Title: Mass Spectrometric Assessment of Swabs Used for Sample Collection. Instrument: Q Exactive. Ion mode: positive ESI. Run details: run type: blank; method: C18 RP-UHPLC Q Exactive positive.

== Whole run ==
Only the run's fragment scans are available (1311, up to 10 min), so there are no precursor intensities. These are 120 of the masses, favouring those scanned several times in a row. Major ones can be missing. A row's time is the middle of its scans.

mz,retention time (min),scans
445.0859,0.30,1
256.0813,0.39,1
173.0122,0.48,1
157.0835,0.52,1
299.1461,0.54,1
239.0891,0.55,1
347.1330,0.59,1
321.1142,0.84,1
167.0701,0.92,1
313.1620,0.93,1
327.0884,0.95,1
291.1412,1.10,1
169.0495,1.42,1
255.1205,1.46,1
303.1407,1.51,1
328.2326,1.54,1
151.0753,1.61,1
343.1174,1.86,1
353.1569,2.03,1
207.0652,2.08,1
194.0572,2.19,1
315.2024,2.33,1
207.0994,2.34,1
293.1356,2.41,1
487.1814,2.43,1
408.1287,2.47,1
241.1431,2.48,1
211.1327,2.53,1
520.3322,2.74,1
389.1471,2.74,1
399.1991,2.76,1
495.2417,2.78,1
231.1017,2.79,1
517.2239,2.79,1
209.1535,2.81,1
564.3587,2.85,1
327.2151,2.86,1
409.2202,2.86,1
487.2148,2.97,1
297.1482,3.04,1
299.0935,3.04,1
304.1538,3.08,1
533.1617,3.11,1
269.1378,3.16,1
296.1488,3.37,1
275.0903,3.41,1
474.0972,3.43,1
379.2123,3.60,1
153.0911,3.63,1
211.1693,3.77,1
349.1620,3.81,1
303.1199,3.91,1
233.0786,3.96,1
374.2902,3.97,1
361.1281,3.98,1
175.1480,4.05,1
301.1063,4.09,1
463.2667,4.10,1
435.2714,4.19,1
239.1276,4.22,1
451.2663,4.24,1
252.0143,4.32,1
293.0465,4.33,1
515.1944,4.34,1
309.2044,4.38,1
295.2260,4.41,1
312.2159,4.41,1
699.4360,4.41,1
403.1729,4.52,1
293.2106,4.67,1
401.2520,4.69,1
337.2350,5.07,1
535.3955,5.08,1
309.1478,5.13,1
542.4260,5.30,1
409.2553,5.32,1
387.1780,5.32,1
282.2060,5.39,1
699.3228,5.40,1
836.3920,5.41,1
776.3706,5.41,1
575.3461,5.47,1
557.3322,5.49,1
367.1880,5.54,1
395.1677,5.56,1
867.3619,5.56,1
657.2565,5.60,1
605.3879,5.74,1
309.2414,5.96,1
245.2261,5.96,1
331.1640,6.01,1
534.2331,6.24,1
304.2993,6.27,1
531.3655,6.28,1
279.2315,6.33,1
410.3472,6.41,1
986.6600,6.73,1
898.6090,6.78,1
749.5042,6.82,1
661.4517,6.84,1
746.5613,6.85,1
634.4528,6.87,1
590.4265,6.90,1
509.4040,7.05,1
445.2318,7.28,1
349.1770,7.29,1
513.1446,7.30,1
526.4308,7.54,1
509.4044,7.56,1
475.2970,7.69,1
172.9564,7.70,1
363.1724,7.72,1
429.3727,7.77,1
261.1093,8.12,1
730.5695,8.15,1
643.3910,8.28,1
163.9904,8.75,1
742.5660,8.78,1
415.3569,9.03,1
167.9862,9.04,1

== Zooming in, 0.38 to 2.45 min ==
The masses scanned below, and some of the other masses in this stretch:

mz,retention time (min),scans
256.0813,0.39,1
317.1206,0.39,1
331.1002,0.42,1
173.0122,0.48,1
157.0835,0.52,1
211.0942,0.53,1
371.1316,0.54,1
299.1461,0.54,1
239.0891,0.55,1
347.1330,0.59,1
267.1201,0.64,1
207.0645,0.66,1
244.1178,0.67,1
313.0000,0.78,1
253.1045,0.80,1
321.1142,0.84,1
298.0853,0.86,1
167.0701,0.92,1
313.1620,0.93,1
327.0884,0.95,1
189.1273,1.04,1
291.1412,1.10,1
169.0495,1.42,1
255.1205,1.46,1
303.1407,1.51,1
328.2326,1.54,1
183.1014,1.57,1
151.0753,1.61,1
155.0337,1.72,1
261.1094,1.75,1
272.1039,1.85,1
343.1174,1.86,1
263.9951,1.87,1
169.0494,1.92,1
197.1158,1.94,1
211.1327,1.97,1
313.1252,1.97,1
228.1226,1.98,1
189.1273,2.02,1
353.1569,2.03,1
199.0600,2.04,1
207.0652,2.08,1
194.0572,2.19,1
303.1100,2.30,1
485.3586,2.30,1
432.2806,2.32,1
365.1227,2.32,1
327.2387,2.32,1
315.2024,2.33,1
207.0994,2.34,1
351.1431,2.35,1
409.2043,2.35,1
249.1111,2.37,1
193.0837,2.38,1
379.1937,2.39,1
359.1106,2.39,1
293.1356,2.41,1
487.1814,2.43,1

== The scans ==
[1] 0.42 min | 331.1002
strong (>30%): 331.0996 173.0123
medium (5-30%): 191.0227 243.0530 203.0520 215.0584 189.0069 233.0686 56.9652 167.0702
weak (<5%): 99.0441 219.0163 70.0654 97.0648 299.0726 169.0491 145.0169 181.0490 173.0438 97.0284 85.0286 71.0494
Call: By mass alone: 99.0441 C5H7O2+, 97.0648 C6H9O+, 97.0284 C5H5O2+, 85.0286 C4H5O2+, 71.0494 C4H7O+, 70.0654 C4H8N+. No confident formula. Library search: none.

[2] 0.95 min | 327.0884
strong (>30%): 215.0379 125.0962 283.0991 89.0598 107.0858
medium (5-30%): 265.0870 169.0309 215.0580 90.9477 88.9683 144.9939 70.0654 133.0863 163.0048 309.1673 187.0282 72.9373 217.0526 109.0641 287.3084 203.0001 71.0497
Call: Losses from the precursor: CO2 to 283.0991. By mass alone: 133.0863 C6H13O3+, 125.0962 C8H13O+, 107.0858 C8H11+, 89.0598 C4H9O2+, 71.0497 C4H7O+, 70.0654 C4H8N+. Possible markers: 89.0598 (polyethylene glycol unit). No confident formula. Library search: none.

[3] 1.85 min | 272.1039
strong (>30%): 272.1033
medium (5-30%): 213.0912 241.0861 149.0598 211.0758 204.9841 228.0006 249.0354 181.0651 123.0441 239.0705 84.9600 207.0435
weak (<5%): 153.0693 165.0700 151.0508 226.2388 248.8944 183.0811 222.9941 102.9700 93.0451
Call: By mass alone: 123.0441 C7H7O2+, 93.0451 C5H5N2+. Ranked ion formulas (unconfirmed): C12H19NO4P+ 0.20. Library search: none.

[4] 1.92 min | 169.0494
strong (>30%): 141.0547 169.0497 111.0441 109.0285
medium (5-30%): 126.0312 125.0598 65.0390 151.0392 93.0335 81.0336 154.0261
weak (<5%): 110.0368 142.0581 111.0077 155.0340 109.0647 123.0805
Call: Composition C8H9O4+; not identified further.
Fragment ions:
  65.0390 C5H5+
  81.0336 C5H5O+
  93.0335 C6H5O+
  109.0285 C6H5O2+
  111.0077 C5H3O3+
  111.0441 C6H7O2+
  125.0598 C7H9O2+
  126.0312 C6H6O3+•
  141.0547 C7H9O3+
  151.0392 C8H7O3+
  169.0497 C8H9O4+ precursor

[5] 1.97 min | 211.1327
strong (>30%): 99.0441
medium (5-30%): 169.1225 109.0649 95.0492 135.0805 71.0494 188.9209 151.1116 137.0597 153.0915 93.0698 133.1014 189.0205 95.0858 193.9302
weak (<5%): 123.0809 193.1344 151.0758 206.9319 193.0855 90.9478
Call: Composition C12H19O3+; not identified further.
Fragment ions:
  71.0494 C4H7O+
  93.0698 C7H9+
  95.0492 C6H7O+
  95.0858 C7H11+
  99.0441 C5H7O2+
  109.0649 C7H9O+
  123.0809 C8H11O+
  133.1014 C10H13+
  135.0805 C9H11O+
  137.0597 C8H9O2+
  151.0758 C9H11O2+
  151.1116 C10H15O+
  153.0915 C9H13O2+
  169.1225 C10H17O2+

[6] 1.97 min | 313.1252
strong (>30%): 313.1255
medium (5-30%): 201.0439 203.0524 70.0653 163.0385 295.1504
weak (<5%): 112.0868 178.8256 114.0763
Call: By mass alone: 112.0868 C5H10N3+, 70.0653 C4H8N+. Possible markers: 70.0653 (proline immonium). No confident formula. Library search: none.

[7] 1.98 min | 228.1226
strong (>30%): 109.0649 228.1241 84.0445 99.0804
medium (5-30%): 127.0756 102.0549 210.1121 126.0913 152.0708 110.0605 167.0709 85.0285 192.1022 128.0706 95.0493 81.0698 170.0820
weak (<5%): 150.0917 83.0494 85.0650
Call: Composition C11H18NO4+; not identified further.
Fragment ions:
  81.0698 C6H9+
  84.0445 C4H6NO+
  85.0285 C4H5O2+
  95.0493 C6H7O+
  99.0804 C6H11O+
  102.0549 C4H8NO2+
  109.0649 C7H9O+
  110.0605 C6H8NO+
  126.0913 C7H12NO+
  127.0756 C7H11O2+
  128.0706 C6H10NO2+
  152.0708 C8H10NO2+
  167.0709 C9H11O3+
  170.0820 C8H12NO3+
  192.1022 C11H14NO2+
  210.1121 C11H16NO3+
  228.1241 C11H18NO4+ precursor

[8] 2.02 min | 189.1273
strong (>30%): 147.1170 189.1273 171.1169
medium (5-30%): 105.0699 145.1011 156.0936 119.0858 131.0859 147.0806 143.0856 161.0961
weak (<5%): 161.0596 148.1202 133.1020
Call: Composition C13H17O+; not identified further.
Fragment ions:
  105.0699 C8H9+
  119.0858 C9H11+
  131.0859 C10H11+
  143.0856 C11H11+
  145.1011 C11H13+
  147.0806 C10H11O+
  147.1170 C11H15+
  156.0936 C12H12+•
  161.0961 C11H13O+
  171.1169 C13H15+
  189.1273 C13H17O+ precursor

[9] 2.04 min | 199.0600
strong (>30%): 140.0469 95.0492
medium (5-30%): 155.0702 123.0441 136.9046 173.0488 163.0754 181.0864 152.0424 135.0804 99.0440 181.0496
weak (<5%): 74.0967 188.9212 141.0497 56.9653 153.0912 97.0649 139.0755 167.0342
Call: Tentative: Syringic acid (C9H10O5, [M+H]+), COc1cc(C(=O)O)cc(OC)c1O, or a close isomer. Class: Benzenoids / Benzene and substituted derivatives.
Fragment ions:
  95.0492 C6H7O+
  123.0441 C7H7O2+
  140.0469 C7H8O3+•
  155.0702 C8H11O3+
  167.0342 C8H7O4+
  181.0496 C9H9O4+

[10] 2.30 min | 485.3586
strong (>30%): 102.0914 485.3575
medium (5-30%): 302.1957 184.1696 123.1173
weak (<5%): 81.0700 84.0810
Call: [M+H]+ of C26H48N2O6, probably CC1(C)CC(OC(=O)CCC(=O)OC2CC(C)(C)N(CCO)C(C)(C)C2)CC(C)(C)N1CCO. Class: Piperidines.
Ranked candidates for C26H48N2O6 [M+H]+:
  CC1(C)CC(OC(=O)CCC(=O)OC2CC(C)(C)N(CCO)C(C)(C)C2)CC(C)(C)N1CCO, p=0.72
  CCON1C(C)(C)CC(OC(=O)CCC(=O)OC2CC(C)(C)N(OCC)C(C)(C)C2)CC1(C)C, p=0.04
  other, p=0.24
Fragment ions:
  81.0700 C6H9+
  102.0914 C5H12NO+
  123.1173 C9H15+
  184.1696 C11H22NO+ from *C1CC(C)(C)N(CCO)C(C)(C)C1
  302.1957 C15H28NO5+ from *OC(=O)CCC(=O)OC1CC(C)(C)N(CCO)C(C)(C)C1
  485.3575 C26H49N2O6+ precursor

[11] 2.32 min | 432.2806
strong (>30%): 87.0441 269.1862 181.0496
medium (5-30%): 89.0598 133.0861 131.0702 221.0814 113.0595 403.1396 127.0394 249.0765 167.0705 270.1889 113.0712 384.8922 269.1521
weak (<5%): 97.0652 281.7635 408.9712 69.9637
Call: Tentatively Nonaethylene glycol, OCCOCCOCCOCCOCCOCCOCCOCCOCCO (C18H38O10, [M+NH4]+).
Ranked candidates for C18H38O10 [M+NH4]+:
  Nonaethylene glycol, OCCOCCOCCOCCOCCOCCOCCOCCOCCO, p=0.57
  other, p=0.43
Fragment ions:
  87.0441 C4H7O2+
  89.0598 C4H9O2+
  97.0652 C6H9O+
  113.0595 C6H9O2+
  127.0394 C6H7O3+
  131.0702 C6H11O3+
  133.0861 C6H13O3+
  167.0705 C9H11O3+
  181.0496 C9H9O4+
  221.0814 C12H13O4+

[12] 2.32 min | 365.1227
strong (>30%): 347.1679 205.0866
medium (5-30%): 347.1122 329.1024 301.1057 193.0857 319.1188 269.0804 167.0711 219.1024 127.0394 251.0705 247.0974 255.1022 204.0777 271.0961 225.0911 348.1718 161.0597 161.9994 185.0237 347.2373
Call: Ion formula probably C18H21O8+.
Fragment ions:
  127.0394 C6H7O3+
  161.0597 C10H9O2+
  167.0711 C9H11O3+
  193.0857 C11H13O3+
  205.0866 C12H13O3+
  219.1024 C13H15O3+
  225.0911 C15H13O2+
  247.0974 C14H15O4+
  251.0705 C16H11O3+
  255.1022 C16H15O3+
  269.0804 C16H13O4+
  271.0961 C16H15O4+
  319.1188 C17H19O6+
  329.1024 C18H17O6+
  347.1122 C18H19O7+

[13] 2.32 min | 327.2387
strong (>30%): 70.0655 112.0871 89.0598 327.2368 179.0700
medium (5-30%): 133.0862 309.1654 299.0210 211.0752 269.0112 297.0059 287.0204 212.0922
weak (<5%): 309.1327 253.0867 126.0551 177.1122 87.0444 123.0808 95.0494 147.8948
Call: By mass alone: 112.0871 C5H10N3+, 89.0598 C4H9O2+, 70.0655 C4H8N+. Possible markers: 89.0598 (polyethylene glycol unit), 70.0655 (proline immonium). No confident formula. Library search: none.

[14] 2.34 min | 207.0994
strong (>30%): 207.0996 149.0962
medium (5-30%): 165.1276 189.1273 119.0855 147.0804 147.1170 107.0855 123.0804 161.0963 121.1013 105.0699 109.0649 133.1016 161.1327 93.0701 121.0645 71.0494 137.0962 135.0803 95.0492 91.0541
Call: Ion formula probably C10H16NaO3+.
Fragment ions:
  71.0494 C4H7O+
  91.0541 C7H7+
  93.0701 C7H9+
  95.0492 C6H7O+
  105.0699 C8H9+
  107.0855 C8H11+
  109.0649 C7H9O+
  119.0855 C9H11+
  121.0645 C8H9O+
  121.1013 C9H13+
  123.0804 C8H11O+
  133.1016 C10H13+
  135.0803 C9H11O+
  137.0962 C9H13O+
  147.0804 C10H11O+
  149.0962 C10H13O+
  207.0996 C10H16NaO3+ precursor

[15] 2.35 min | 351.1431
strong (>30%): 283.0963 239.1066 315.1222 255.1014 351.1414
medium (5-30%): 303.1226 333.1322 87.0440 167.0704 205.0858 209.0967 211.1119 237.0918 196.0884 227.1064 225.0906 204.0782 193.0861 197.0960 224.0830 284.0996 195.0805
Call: Ion formula probably C18H23O7+. This ion alone may not settle the call.
Fragment ions:
  87.0440 C4H7O2+
  167.0704 C9H11O3+
  193.0861 C11H13O3+
  196.0884 C14H12O+•
  197.0960 C14H13O+
  204.0782 C12H12O3+•
  205.0858 C12H13O3+
  209.0967 C15H13O+
  211.1119 C15H15O+
  224.0830 C15H12O2+•
  225.0906 C15H13O2+
  227.1064 C15H15O2+
  237.0918 C16H13O2+
  239.1066 C16H15O2+
  255.1014 C16H15O3+
  283.0963 C17H15O4+
  303.1226 C17H19O5+
  315.1222 C18H19O5+
  333.1322 C18H21O6+
  351.1414 C18H23O7+ precursor

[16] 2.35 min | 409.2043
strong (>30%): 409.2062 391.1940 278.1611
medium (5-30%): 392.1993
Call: Losses from the precursor: H2O to 391.1940. No confident formula. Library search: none.

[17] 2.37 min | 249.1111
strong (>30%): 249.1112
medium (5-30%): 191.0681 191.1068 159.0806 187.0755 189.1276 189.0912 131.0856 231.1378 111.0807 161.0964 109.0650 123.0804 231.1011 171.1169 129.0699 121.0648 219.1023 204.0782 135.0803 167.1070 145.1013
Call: Composition C14H17O4+; not identified further.
Fragment ions:
  109.0650 C7H9O+
  111.0807 C7H11O+
  121.0648 C8H9O+
  123.0804 C8H11O+
  129.0699 C10H9+
  131.0856 C10H11+
  135.0803 C9H11O+
  145.1013 C11H13+
  159.0806 C11H11O+
  161.0964 C11H13O+
  167.1070 C10H15O2+
  171.1169 C13H15+
  187.0755 C12H11O2+
  189.0912 C12H13O2+
  191.1068 C12H15O2+
  204.0782 C12H12O3+•
  219.1023 C13H15O3+
  231.1011 C14H15O3+
  249.1112 C14H17O4+ precursor

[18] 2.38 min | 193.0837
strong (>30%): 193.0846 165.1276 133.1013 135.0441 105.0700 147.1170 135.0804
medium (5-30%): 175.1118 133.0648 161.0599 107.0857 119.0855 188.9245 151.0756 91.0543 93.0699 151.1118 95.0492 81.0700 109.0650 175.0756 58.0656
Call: Ion formula probably C9H14NaO3+.

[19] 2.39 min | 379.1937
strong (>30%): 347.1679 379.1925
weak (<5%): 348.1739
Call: Ion formula probably C22H24FN4O+.
Fragment ions:
  347.1679 C21H20FN4+
  379.1925 C22H24FN4O+ precursor

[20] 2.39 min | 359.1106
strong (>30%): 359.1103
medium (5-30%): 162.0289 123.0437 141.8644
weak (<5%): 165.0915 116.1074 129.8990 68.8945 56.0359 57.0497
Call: Ion formula probably C17H20NaO7+. This scan alone may not settle the call.
Fragment ions:
  123.0437 C7H7O2+
  162.0289 C7H7NaO3+•
  165.0915 C10H13O2+
  359.1103 C17H20NaO7+ precursor

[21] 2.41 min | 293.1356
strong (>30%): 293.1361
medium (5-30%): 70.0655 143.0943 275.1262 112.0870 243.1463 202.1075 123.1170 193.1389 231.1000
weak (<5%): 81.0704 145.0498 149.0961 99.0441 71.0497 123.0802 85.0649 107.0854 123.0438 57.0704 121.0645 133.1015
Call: Losses from the precursor: H2O to 275.1262. Ranked ion formulas (unconfirmed): C12H17N6O3+ 0.85. Top candidate: [M+H]+ of C12H16N6O3. If C12H17N6O3+: assigned product ions: 275.1262 C12H15N6O2+, 123.0802 C8H11O+, 123.0438 C7H7O2+, 121.0645 C8H9O+, 112.0870 C5H10N3+, 107.0854 C8H11+, 99.0441 C5H7O2+, 85.0649 C5H9O+, 81.0704 C6H9+, 71.0497 C4H7O+, 70.0655 C4H8N+, 57.0704 C4H9+. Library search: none.

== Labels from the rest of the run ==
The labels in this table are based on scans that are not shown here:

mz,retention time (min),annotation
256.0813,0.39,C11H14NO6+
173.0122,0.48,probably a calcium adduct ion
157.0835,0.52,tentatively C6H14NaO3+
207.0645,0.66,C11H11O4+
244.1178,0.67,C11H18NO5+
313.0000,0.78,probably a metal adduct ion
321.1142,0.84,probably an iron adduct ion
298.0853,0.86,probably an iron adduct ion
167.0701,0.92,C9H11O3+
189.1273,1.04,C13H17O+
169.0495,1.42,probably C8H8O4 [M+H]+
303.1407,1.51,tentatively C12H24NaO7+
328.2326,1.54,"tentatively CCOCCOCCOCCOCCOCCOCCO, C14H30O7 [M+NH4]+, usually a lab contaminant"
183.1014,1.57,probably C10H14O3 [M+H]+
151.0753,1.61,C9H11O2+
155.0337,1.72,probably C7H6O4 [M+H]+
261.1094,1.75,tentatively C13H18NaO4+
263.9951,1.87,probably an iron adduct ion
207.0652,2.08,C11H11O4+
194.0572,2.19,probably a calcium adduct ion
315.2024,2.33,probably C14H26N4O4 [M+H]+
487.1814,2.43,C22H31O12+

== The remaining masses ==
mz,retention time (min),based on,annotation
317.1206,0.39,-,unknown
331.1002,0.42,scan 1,unknown
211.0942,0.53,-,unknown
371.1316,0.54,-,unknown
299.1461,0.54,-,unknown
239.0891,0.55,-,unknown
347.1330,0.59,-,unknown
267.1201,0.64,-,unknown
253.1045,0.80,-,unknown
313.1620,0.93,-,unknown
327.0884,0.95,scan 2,unknown
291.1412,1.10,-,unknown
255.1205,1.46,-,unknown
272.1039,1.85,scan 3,unknown
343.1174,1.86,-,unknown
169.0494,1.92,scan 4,C8H9O4+
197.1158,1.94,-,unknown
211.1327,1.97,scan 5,C12H19O3+
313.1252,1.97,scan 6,unknown
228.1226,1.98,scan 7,C11H18NO4+
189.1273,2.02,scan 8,C13H17O+
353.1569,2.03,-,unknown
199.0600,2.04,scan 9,"tentatively Syringic acid or an isomer, C9H10O5 [M+H]+"
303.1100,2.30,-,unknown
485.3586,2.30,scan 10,"likely CC1(C)CC(OC(=O)CCC(=O)OC2CC(C)(C)N(CCO)C(C)(C)C2)CC(C)(C)N1CCO, C26H48N2O6 [M+H]+, usually a lab contaminant"
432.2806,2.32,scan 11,"tentatively Nonaethylene glycol, C18H38O10 [M+NH4]+, usually a lab contaminant"
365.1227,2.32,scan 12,tentatively C18H21O8+
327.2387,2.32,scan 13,unknown
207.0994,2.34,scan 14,tentatively C10H16NaO3+
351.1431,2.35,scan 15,tentatively C18H23O7+
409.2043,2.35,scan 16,unknown
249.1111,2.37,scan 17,C14H17O4+
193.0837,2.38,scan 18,tentatively C9H14NaO3+
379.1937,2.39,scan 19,tentatively C22H24FN4O+
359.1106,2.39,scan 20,tentatively C17H20NaO7+
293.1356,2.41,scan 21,unknown